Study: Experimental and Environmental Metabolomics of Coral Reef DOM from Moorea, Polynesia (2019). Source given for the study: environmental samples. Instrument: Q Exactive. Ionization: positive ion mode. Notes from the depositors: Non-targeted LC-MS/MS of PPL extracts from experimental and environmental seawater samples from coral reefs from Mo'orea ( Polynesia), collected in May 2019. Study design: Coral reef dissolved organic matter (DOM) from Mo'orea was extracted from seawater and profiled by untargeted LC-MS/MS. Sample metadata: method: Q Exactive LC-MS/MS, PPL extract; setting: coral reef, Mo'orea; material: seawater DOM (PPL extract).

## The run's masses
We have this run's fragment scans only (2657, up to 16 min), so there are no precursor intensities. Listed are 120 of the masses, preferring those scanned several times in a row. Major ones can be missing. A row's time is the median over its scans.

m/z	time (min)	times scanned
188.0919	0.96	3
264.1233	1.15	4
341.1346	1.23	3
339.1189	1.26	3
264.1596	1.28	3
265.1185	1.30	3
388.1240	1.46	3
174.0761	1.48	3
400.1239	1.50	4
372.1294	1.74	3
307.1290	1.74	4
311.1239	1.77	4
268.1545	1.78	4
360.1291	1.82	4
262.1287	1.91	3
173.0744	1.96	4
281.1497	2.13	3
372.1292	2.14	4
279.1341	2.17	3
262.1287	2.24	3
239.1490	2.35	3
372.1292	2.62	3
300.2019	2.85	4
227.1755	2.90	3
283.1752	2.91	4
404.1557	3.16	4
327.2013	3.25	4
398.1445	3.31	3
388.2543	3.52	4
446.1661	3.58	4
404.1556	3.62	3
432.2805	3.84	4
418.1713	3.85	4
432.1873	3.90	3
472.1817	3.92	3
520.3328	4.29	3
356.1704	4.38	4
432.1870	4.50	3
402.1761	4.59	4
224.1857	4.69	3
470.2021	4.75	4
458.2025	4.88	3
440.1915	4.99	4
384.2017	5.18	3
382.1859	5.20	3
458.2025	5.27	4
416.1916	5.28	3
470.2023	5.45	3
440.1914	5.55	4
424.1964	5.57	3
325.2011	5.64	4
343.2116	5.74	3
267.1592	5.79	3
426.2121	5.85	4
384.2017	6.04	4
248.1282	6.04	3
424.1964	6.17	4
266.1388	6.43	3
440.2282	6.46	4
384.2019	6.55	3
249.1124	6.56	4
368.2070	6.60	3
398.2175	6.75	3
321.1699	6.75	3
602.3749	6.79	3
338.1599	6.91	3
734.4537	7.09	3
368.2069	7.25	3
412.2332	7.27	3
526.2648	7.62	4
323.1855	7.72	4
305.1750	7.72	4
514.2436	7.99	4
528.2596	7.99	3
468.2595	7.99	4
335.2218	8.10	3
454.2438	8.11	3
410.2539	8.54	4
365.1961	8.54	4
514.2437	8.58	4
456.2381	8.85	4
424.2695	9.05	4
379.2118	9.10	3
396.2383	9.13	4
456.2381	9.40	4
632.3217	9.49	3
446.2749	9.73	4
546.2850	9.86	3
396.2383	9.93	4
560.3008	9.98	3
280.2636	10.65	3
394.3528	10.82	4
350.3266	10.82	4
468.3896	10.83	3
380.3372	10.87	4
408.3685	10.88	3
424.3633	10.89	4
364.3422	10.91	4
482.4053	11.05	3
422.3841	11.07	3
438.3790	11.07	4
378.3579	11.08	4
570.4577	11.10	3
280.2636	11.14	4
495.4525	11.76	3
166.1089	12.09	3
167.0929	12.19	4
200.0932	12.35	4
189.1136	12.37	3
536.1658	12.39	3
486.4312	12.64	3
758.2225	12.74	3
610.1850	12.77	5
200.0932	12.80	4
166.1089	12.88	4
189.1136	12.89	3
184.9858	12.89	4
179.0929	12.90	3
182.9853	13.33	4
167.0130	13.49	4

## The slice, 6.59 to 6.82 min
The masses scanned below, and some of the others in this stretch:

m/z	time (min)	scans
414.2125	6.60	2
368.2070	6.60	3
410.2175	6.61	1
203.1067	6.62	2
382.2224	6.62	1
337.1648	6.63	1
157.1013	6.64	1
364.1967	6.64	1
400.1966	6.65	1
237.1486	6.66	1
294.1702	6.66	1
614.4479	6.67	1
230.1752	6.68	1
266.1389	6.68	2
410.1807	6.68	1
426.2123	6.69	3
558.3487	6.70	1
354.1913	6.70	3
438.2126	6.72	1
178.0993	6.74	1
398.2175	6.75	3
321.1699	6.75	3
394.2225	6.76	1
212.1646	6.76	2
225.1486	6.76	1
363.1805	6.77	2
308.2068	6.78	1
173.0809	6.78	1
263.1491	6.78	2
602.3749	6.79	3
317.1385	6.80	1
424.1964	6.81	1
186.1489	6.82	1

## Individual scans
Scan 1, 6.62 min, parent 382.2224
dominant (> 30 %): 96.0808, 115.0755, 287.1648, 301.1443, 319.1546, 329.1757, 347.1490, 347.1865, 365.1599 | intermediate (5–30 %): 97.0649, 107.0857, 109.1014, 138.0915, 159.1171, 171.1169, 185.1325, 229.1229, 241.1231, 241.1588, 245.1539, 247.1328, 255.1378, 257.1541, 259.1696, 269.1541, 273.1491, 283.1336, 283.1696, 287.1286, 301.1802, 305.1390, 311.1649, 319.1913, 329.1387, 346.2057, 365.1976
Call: Ion formula C20H32NO6+; adduct and structure open. (p = 1.00).
Annotated peaks:
- 347.1865 C20H27O5+ (loss of H2O + NH3)
- 329.1757 C20H25O4+ (loss of 2 H2O + NH3)
- 319.1913 C19H27O4+ (loss of CH5NO2)
- 319.1546 C18H23O5+
- 311.1649 C20H23O3+
- 305.1390 C17H21O5+
- 301.1802 C19H25O3+
- 301.1443 C18H21O4+
- 287.1648 C18H23O3+
- 287.1286 C17H19O4+
- 283.1696 C19H23O2+
- 283.1336 C18H19O3+
- 273.1491 C17H21O3+
- 269.1541 C18H21O2+
- 259.1696 C17H23O2+
- 257.1541 C17H21O2+
- 255.1378 C17H19O2+
- 247.1328 C15H19O3+
- 245.1539 C16H21O2+
- 241.1588 C17H21O+
- 185.1325 C14H17+
- 171.1169 C13H15+
- 159.1171 C12H15+
- 115.0755 C6H11O2+
- 109.1014 C8H13+
- 107.0857 C8H11+
- 97.0649 C6H9O+

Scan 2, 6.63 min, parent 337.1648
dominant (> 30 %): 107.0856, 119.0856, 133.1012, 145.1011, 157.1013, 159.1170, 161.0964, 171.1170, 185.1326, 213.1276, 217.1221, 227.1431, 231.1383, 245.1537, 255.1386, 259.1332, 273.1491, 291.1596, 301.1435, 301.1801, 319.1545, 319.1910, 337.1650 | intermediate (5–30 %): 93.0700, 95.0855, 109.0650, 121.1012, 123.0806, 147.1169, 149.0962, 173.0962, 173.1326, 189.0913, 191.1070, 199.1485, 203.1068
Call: Ion formula C18H25O6+; adduct and structure open. (p = 1.00).
Annotated peaks:
- 337.1650 precursor
- 319.1545 C18H23O5+ (loss of H2O)
- 301.1435 C18H21O4+ (loss of 2 H2O)
- 291.1596 C17H23O4+ (loss of CH2O2)
- 273.1491 C17H21O3+ (loss of CH2O2 + H2O)
- 259.1332 C16H19O3+ (loss of C2H6O3)
- 255.1386 C17H19O2+
- 245.1537 C16H21O2+ (loss of C2H4O4)
- 231.1383 C15H19O2+
- 227.1431 C16H19O+
- 217.1221 C14H17O2+
- 213.1276 C15H17O+
- 203.1068 C13H15O2+
- 199.1485 C15H19+
- 191.1070 C12H15O2+
- 189.0913 C12H13O2+
- 185.1326 C14H17+
- 173.1326 C13H17+
- 173.0962 C12H13O+
- 171.1170 C13H15+
- 161.0964 C11H13O+
- 159.1170 C12H15+
- 157.1013 C12H13+
- 149.0962 C10H13O+
- 147.1169 C11H15+
- 145.1011 C11H13+
- 133.1012 C10H13+
- 123.0806 C8H11O+
- 121.1012 C9H13+
- 119.0856 C9H11+
- 109.0650 C7H9O+
- 107.0856 C8H11+
- 95.0855 C7H11+
- 93.0700 C7H9+

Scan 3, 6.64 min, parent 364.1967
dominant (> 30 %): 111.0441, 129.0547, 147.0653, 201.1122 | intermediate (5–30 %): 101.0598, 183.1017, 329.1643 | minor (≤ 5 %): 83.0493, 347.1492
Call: [M+NH4]+ of C16H26O8; a weak lead is 6-[4-(5-carboxypentanoyloxy)butoxy]-6-oxohexanoic acid, O=C(O)CCCCC(=O)OCCCCOC(=O)CCCCC(=O)O or something close to it. (p = 0.51).
Annotated peaks:
- 201.1122 C10H17O4+
- 183.1017 C10H15O3+
- 147.0653 C6H11O4+
- 129.0547 C6H9O3+
- 111.0441 C6H7O2+
- 101.0598 C5H9O2+
- 83.0493 C5H7O+
Chance of each structure for C16H26O8 [M+NH4]+:
- 6-[4-(5-carboxypentanoyloxy)butoxy]-6-oxohexanoic acid, O=C(O)CCCCC(=O)OCCCCOC(=O)CCCCC(=O)O (0.41)
- 6-[3-(5-carboxypentanoyloxy)butoxy]-6-oxohexanoic acid, CC(CCOC(=O)CCCCC(=O)O)OC(=O)CCCCC(=O)O (0.15)
- other (0.44)

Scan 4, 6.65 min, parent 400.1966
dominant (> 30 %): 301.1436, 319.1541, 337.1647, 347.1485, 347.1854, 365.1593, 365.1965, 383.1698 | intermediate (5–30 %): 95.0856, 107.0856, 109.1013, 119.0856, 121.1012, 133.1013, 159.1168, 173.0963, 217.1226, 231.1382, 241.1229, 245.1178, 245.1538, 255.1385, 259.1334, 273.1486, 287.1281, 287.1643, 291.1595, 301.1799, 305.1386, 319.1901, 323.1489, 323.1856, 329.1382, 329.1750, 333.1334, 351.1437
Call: C19H30NO8+; most likely C19H26O8 as [M+NH4]+. No structure assigned. (p = 0.94).
Annotated peaks:
- 383.1698 C19H27O8+ (loss of NH3)
- 365.1593 C19H25O7+ (loss of H2O + NH3)
- 351.1437 C18H23O7+
- 347.1485 C19H23O6+ (loss of 2 H2O + NH3)
- 337.1647 C18H25O6+ (loss of CH5NO2)
- 333.1334 C18H21O6+
- 329.1382 C19H21O5+
- 323.1856 C18H27O5+ (loss of CH3NO3)
- 323.1489 C17H23O6+ (loss of C2H7NO2)
- 319.1541 C18H23O5+
- 305.1386 C17H21O5+
- 301.1436 C18H21O4+
- 291.1595 C17H23O4+
- 287.1643 C18H23O3+
- 287.1281 C17H19O4+
- 273.1486 C17H21O3+
- 259.1334 C16H19O3+
- 255.1385 C17H19O2+
- 245.1538 C16H21O2+
- 241.1229 C16H17O2+
- 231.1382 C15H19O2+
- 217.1226 C14H17O2+
- 173.0963 C12H13O+
- 159.1168 C12H15+
- 133.1013 C10H13+
- 121.1012 C9H13+
- 119.0856 C9H11+
- 109.1013 C8H13+
- 107.0856 C8H11+
- 95.0856 C7H11+

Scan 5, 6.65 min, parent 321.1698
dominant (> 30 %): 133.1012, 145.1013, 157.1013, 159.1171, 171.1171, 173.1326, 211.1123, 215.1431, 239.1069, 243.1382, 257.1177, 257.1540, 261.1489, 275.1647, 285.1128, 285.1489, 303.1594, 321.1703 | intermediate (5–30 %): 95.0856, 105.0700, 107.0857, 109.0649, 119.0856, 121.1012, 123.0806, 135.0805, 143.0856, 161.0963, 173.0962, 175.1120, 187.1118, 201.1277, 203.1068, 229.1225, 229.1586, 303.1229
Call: Ion formula C18H25O5+; adduct and structure open. (p = 1.00).
Annotated peaks:
- 321.1703 precursor
- 303.1594 C18H23O4+ (loss of H2O)
- 285.1489 C18H21O3+ (loss of 2 H2O)
- 275.1647 C17H23O3+ (loss of CH2O2)
- 261.1489 C16H21O3+ (loss of C2H4O2)
- 257.1540 C17H21O2+ (loss of CH2O2 + H2O)
- 257.1177 C16H17O3+
- 243.1382 C16H19O2+ (loss of C2H6O3)
- 239.1069 C16H15O2+
- 229.1586 C16H21O+ (loss of C2H4O4)
- 229.1225 C15H17O2+ (loss of C3H8O3)
- 215.1431 C15H19O+
- 211.1123 C15H15O+
- 203.1068 C13H15O2+
- 201.1277 C14H17O+
- 187.1118 C13H15O+
- 175.1120 C12H15O+
- 173.1326 C13H17+
- 173.0962 C12H13O+
- 171.1171 C13H15+
- 161.0963 C11H13O+
- 159.1171 C12H15+
- 157.1013 C12H13+
- 145.1013 C11H13+
- 143.0856 C11H11+
- 135.0805 C9H11O+
- 133.1012 C10H13+
- 123.0806 C8H11O+
- 121.1012 C9H13+
- 119.0856 C9H11+
- 109.0649 C7H9O+
- 107.0857 C8H11+
- 105.0700 C8H9+
- 95.0856 C7H11+

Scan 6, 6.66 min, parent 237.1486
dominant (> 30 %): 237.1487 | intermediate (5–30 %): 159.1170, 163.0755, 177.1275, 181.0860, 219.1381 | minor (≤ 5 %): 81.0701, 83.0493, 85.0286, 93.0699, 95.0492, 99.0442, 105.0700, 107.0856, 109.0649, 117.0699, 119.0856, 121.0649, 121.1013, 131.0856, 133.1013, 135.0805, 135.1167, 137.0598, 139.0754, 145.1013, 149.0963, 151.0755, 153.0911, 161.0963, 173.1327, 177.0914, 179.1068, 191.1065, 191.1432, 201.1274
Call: C14H21O3+; most likely C14H20O3 as [M+H]+. No structure assigned. (p = 0.90).
Annotated peaks:
- 237.1487 precursor
- 219.1381 C14H19O2+ (loss of H2O)
- 201.1274 C14H17O+ (loss of 2 H2O)
- 191.1432 C13H19O+ (loss of CH2O2)
- 191.1065 C12H15O2+ (loss of C2H6O)
- 181.0860 C10H13O3+ (loss of C4H8)
- 179.1068 C11H15O2+ (loss of C3H6O)
- 177.1275 C12H17O+ (loss of C2H4O2)
- 177.0914 C11H13O2+ (loss of C3H8O)
- 173.1327 C13H17+ (loss of CH2O2 + H2O)
- 163.0755 C10H11O2+ (loss of C4H10O)
- 161.0963 C11H13O+ (loss of C3H8O2)
- 159.1170 C12H15+ (loss of C2H6O3)
- 153.0911 C9H13O2+ (loss of C5H8O)
- 151.0755 C9H11O2+ (loss of C5H10O)
- 149.0963 C10H13O+ (loss of C4H8O2)
- 145.1013 C11H13+ (loss of C3H8O3)
- 139.0754 C8H11O2+ (loss of C6H10O)
- 137.0598 C8H9O2+
- 135.1167 C10H15+
- 135.0805 C9H11O+
- 133.1013 C10H13+
- 131.0856 C10H11+
- 121.1013 C9H13+
- 121.0649 C8H9O+
- 119.0856 C9H11+
- 117.0699 C9H9+
- 109.0649 C7H9O+
- 107.0856 C8H11+
- 105.0700 C8H9+
- 99.0442 C5H7O2+
- 95.0492 C6H7O+
- 93.0699 C7H9+
- 85.0286 C4H5O2+
- 83.0493 C5H7O+
- 81.0701 C6H9+

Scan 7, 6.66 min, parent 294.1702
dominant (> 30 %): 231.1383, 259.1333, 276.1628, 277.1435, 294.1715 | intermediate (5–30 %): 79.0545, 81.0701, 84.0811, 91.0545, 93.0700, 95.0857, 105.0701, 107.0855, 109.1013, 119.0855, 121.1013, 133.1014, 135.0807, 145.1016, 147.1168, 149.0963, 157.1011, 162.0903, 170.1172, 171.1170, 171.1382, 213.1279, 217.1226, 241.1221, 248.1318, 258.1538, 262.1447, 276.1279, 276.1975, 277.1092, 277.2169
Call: Ion formula C16H24NO4+; adduct and structure open. (p = 0.98).
Annotated peaks:
- 294.1715 precursor
- 277.1435 C16H21O4+ (loss of NH3)
- 262.1447 C15H20NO3+ (loss of CH4O)
- 259.1333 C16H19O3+ (loss of H2O + NH3)
- 241.1221 C16H17O2+ (loss of 2 H2O + NH3)
- 231.1383 C15H19O2+ (loss of CH5NO2)
- 217.1226 C14H17O2+ (loss of C2H7NO2)
- 213.1279 C15H17O+
- 171.1382 C10H19O2+
- 171.1170 C13H15+
- 170.1172 C9H16NO2+
- 157.1011 C12H13+
- 149.0963 C10H13O+
- 147.1168 C11H15+
- 145.1016 C11H13+
- 135.0807 C9H11O+
- 133.1014 C10H13+
- 121.1013 C9H13+
- 119.0855 C9H11+
- 109.1013 C8H13+
- 107.0855 C8H11+
- 105.0701 C8H9+
- 95.0857 C7H11+
- 93.0700 C7H9+
- 91.0545 C7H7+
- 81.0701 C6H9+
- 79.0545 C6H7+

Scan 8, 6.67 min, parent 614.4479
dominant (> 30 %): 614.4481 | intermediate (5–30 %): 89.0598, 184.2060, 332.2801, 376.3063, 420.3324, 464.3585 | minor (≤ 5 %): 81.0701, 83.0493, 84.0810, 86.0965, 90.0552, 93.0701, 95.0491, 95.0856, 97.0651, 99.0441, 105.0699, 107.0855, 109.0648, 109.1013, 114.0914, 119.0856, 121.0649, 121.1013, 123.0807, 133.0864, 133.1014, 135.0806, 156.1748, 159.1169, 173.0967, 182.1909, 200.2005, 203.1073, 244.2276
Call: Tentative composition C30H64NO11+. (p = 0.68).
Annotated peaks:
- 614.4481 precursor
- 464.3585 C24H50NO7+
- 420.3324 C22H46NO6+
- 376.3063 C20H42NO5+
- 332.2801 C18H38NO4+
- 244.2276 C14H30NO2+
- 203.1073 C13H15O2+
- 200.2005 C12H26NO+
- 184.2060 C12H26N+
- 182.1909 C12H24N+
- 173.0967 C12H13O+
- 159.1169 C12H15+
- 156.1748 C10H22N+
- 135.0806 C9H11O+
- 133.1014 C10H13+
- 133.0864 C6H13O3+
- 123.0807 C8H11O+
- 121.1013 C9H13+
- 121.0649 C8H9O+
- 119.0856 C9H11+
- 114.0914 C6H12NO+
- 109.1013 C8H13+
- 109.0648 C7H9O+
- 107.0855 C8H11+
- 105.0699 C8H9+
- 99.0441 C5H7O2+
- 97.0651 C6H9O+
- 95.0856 C7H11+
- 95.0491 C6H7O+
- 93.0701 C7H9+
- 90.0552 C3H8NO2+
- 89.0598 C4H9O2+
- 86.0965 C5H12N+
- 84.0810 C5H10N+
- 83.0493 C5H7O+
- 81.0701 C6H9+

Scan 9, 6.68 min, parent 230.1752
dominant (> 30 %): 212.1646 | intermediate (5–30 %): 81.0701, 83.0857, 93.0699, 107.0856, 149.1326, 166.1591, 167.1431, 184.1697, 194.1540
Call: C12H24NO3+; most likely C12H23NO3 as [M+H]+. No structure assigned. (p = 0.98).
Annotated peaks:
- 212.1646 C12H22NO2+ (loss of H2O)
- 194.1540 C12H20NO+ (loss of 2 H2O)
- 184.1697 C11H22NO+ (loss of CH2O2)
- 167.1431 C11H19O+ (loss of CH5NO2)
- 166.1591 C11H20N+ (loss of CH2O2 + H2O)
- 149.1326 C11H17+
- 107.0856 C8H11+
- 93.0699 C7H9+
- 83.0857 C6H11+
- 81.0701 C6H9+
Chance of each structure for C12H23NO3 [M+H]+:
- 12-amino-12-oxododecanoic acid, NC(=O)CCCCCCCCCCC(=O)O (in silico) (0.21)
- other (0.79)

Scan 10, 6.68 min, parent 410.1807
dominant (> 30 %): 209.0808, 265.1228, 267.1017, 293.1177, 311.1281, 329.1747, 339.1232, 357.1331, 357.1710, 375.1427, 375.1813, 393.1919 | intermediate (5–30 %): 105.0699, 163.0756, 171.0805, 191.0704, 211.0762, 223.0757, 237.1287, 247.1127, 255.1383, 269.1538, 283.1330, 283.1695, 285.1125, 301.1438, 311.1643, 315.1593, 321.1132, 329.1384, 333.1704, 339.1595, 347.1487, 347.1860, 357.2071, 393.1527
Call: C20H28NO8+; most likely C20H24O8 as [M+NH4]+. No structure assigned. (p = 0.84).
Annotated peaks:
- 357.1331 C20H21O6+ (loss of 2 H2O + NH3)
- 347.1487 C19H23O6+ (loss of CH5NO2)
- 339.1232 C20H19O5+
- 333.1704 C19H25O5+ (loss of CH3NO3)
- 329.1384 C19H21O5+
- 321.1132 C20H17O4+
- 315.1593 C19H23O4+ (loss of CH5NO4)
- 311.1281 C19H19O4+
- 301.1438 C18H21O4+
- 293.1177 C19H17O3+
- 285.1125 C17H17O4+
- 283.1695 C19H23O2+
- 283.1330 C18H19O3+
- 269.1538 C18H21O2+
- 267.1017 C17H15O3+
- 265.1228 C18H17O2+
- 255.1383 C17H19O2+
- 247.1127 C18H15O+
- 223.0757 C15H11O2+
- 211.0762 C14H11O2+
- 209.0808 C11H13O4+
- 191.0704 C11H11O3+
- 171.0805 C12H11O+
- 163.0756 C10H11O2+
- 105.0699 C8H9+

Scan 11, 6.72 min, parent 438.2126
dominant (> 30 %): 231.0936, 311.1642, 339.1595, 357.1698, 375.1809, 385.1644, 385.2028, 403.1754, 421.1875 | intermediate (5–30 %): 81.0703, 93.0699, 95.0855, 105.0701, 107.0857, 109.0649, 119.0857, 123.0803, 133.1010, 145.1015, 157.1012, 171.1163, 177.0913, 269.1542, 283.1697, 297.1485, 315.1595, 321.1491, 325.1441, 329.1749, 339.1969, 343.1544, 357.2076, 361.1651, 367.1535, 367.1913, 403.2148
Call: C22H32NO8+; most likely C22H28O8 as [M+NH4]+. No structure assigned. (p = 0.96).
Annotated peaks:
- 403.1754 C22H27O7+ (loss of H2O + NH3)
- 385.1644 C22H25O6+ (loss of 2 H2O + NH3)
- 375.1809 C21H27O6+ (loss of CH5NO2)
- 367.1535 C22H23O5+
- 361.1651 C20H25O6+ (loss of C2H7NO2)
- 357.1698 C21H25O5+
- 343.1544 C20H23O5+
- 339.1595 C21H23O4+
- 329.1749 C20H25O4+
- 325.1441 C20H21O4+
- 321.1491 C21H21O3+
- 315.1595 C19H23O4+
- 311.1642 C20H23O3+
- 297.1485 C19H21O3+
- 283.1697 C19H23O2+
- 269.1542 C18H21O2+
- 177.0913 C11H13O2+
- 171.1163 C13H15+
- 157.1012 C12H13+
- 145.1015 C11H13+
- 133.1010 C10H13+
- 123.0803 C8H11O+
- 119.0857 C9H11+
- 109.0649 C7H9O+
- 107.0857 C8H11+
- 105.0701 C8H9+
- 95.0855 C7H11+
- 93.0699 C7H9+
- 81.0703 C6H9+

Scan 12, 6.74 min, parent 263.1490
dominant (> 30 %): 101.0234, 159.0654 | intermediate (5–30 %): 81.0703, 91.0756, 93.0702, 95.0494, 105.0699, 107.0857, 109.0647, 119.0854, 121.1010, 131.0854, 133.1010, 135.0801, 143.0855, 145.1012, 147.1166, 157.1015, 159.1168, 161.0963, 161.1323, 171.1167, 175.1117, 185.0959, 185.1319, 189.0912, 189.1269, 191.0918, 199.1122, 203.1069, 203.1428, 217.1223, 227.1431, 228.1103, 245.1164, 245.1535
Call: C12H23O6+; most likely C12H22O6 as [M+H]+. No structure assigned. (p = 0.80).
Annotated peaks:
- 191.0918 C8H15O5+ (loss of C4H8O)
- 161.0963 C11H13O+
- 159.0654 C7H11O4+
- 147.1166 C11H15+
- 145.1012 C11H13+
- 143.0855 C11H11+
- 135.0801 C9H11O+
- 133.1010 C10H13+
- 131.0854 C10H11+
- 121.1010 C9H13+
- 119.0854 C9H11+
- 109.0647 C7H9O+
- 107.0857 C8H11+
- 105.0699 C8H9+
- 101.0234 C4H5O3+
- 95.0494 C6H7O+
- 93.0702 C7H9+
- 91.0756 C4H11O2+
- 81.0703 C6H9+

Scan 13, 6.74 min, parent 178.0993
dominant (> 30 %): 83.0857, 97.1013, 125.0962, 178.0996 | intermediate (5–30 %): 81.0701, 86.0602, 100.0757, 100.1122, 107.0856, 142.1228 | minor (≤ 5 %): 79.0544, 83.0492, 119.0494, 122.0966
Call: [M+H]+ of C8H16ClNO; best candidate, uncertain: 8-chlorooctanamide, NC(=O)CCCCCCCCl. (p = 0.64).
Annotated peaks:
- 178.0996 precursor
- 142.1228 C8H16NO+ (loss of HCl)
- 100.1122 C6H14N+ (loss of C2H3ClO)
- 100.0757 C5H10NO+ (loss of C3H7Cl)
- 97.1013 C7H13+ (loss of CH4ClNO)
- 86.0602 C4H8NO+ (loss of C4H9Cl)
- 83.0857 C6H11+ (loss of C2H6ClNO)
- 83.0492 C5H7O+
- 81.0701 C6H9+
- 79.0544 C6H7+
Chance of each structure for C8H16ClNO [M+H]+:
- 8-chlorooctanamide, NC(=O)CCCCCCCCl (0.64)
- other (0.36)

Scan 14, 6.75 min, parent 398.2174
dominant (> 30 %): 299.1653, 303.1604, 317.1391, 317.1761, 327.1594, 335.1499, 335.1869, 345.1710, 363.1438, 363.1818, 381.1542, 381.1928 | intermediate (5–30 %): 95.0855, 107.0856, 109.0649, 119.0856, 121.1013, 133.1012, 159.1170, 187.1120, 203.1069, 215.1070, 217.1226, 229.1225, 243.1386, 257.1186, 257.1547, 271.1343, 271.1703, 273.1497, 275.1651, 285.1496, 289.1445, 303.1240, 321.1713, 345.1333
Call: C20H32NO7+; most likely C20H28O7 as [M+NH4]+. No structure assigned.

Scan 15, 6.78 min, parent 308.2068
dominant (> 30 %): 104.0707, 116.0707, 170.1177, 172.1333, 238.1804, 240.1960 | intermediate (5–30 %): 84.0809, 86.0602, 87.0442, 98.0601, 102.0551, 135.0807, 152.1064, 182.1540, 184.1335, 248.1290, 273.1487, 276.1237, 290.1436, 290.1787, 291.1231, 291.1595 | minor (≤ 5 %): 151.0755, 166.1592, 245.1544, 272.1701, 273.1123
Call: Tentative composition C14H30NO6+. This scan alone may not settle the call.

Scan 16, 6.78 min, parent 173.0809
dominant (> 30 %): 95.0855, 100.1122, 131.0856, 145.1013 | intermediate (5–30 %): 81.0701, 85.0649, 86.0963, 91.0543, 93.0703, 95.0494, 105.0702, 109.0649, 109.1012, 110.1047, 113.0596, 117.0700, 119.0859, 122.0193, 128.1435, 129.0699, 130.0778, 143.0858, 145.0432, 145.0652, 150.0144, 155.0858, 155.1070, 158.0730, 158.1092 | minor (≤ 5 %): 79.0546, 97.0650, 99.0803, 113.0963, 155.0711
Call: Low-mass fragments fit 119.0859 C9H11+, 113.0596 C6H9O2+, 109.0649 C7H9O+, 105.0702 C8H9+, 95.0855 C7H11+, 95.0494 C6H7O+, 93.0703 C7H9+, 85.0649 C5H9O+, 81.0701 C6H9+. No confident formula. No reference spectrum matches.

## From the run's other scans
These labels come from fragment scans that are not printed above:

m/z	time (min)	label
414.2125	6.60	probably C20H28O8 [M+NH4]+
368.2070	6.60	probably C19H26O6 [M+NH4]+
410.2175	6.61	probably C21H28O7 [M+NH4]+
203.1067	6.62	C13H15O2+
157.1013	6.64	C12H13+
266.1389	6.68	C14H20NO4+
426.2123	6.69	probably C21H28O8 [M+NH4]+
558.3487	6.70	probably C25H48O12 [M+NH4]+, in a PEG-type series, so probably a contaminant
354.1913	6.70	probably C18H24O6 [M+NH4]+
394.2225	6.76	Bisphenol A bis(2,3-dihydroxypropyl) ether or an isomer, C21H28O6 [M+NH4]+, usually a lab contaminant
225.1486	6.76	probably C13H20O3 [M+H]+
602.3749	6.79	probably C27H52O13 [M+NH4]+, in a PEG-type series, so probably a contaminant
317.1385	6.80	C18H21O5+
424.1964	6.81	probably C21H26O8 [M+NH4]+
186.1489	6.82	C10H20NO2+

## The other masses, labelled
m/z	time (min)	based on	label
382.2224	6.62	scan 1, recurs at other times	C20H32NO6+ (perhaps background, or a peak's tail)
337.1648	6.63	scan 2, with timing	probably [M+H]+ of the molecule that gives 354.1913 (C18H24O6)
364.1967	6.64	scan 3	tentatively 6-[4-(5-carboxypentanoyloxy)butoxy]-6-oxohexanoic acid or an isomer, C16H26O8 [M+NH4]+, usually a lab contaminant
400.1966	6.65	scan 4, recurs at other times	probably C19H26O8 [M+NH4]+ (perhaps background, or a peak's tail)
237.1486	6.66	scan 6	probably C14H20O3 [M+H]+
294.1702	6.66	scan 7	C16H24NO4+
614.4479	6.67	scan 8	tentatively C30H64NO11+
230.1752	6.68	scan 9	probably C12H23NO3 [M+H]+
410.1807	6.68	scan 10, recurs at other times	probably C20H24O8 [M+NH4]+ (perhaps background, or a peak's tail)
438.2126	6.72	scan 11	probably C22H28O8 [M+NH4]+
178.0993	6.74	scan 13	tentatively 8-chlorooctanamide, C8H16ClNO [M+H]+
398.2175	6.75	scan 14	probably C20H28O7 [M+NH4]+
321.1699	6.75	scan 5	C18H25O5+
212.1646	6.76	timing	probably [M+H-H2O]+ of the molecule that gives 230.1752 (C12H23NO3)
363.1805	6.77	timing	probably [M+H-H2O]+ of the molecule that gives 398.2175 (C20H28O7)
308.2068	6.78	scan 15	tentatively C14H30NO6+
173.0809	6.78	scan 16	unknown
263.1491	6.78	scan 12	probably C12H22O6 [M+H]+

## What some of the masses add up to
- At 6.68 min, 2 masses probably come from one molecule, C12H23NO3: 230.1752 [M+H]+ and 212.1646 [M+H-H2O]+.
- At 6.70 min, 2 masses probably come from one molecule, C18H24O6: 354.1913 [M+NH4]+ and 337.1648 [M+H]+.
- At 6.75 min, 2 masses probably come from one molecule, C20H28O7: 398.2175 [M+NH4]+ and 363.1805 [M+H-H2O]+.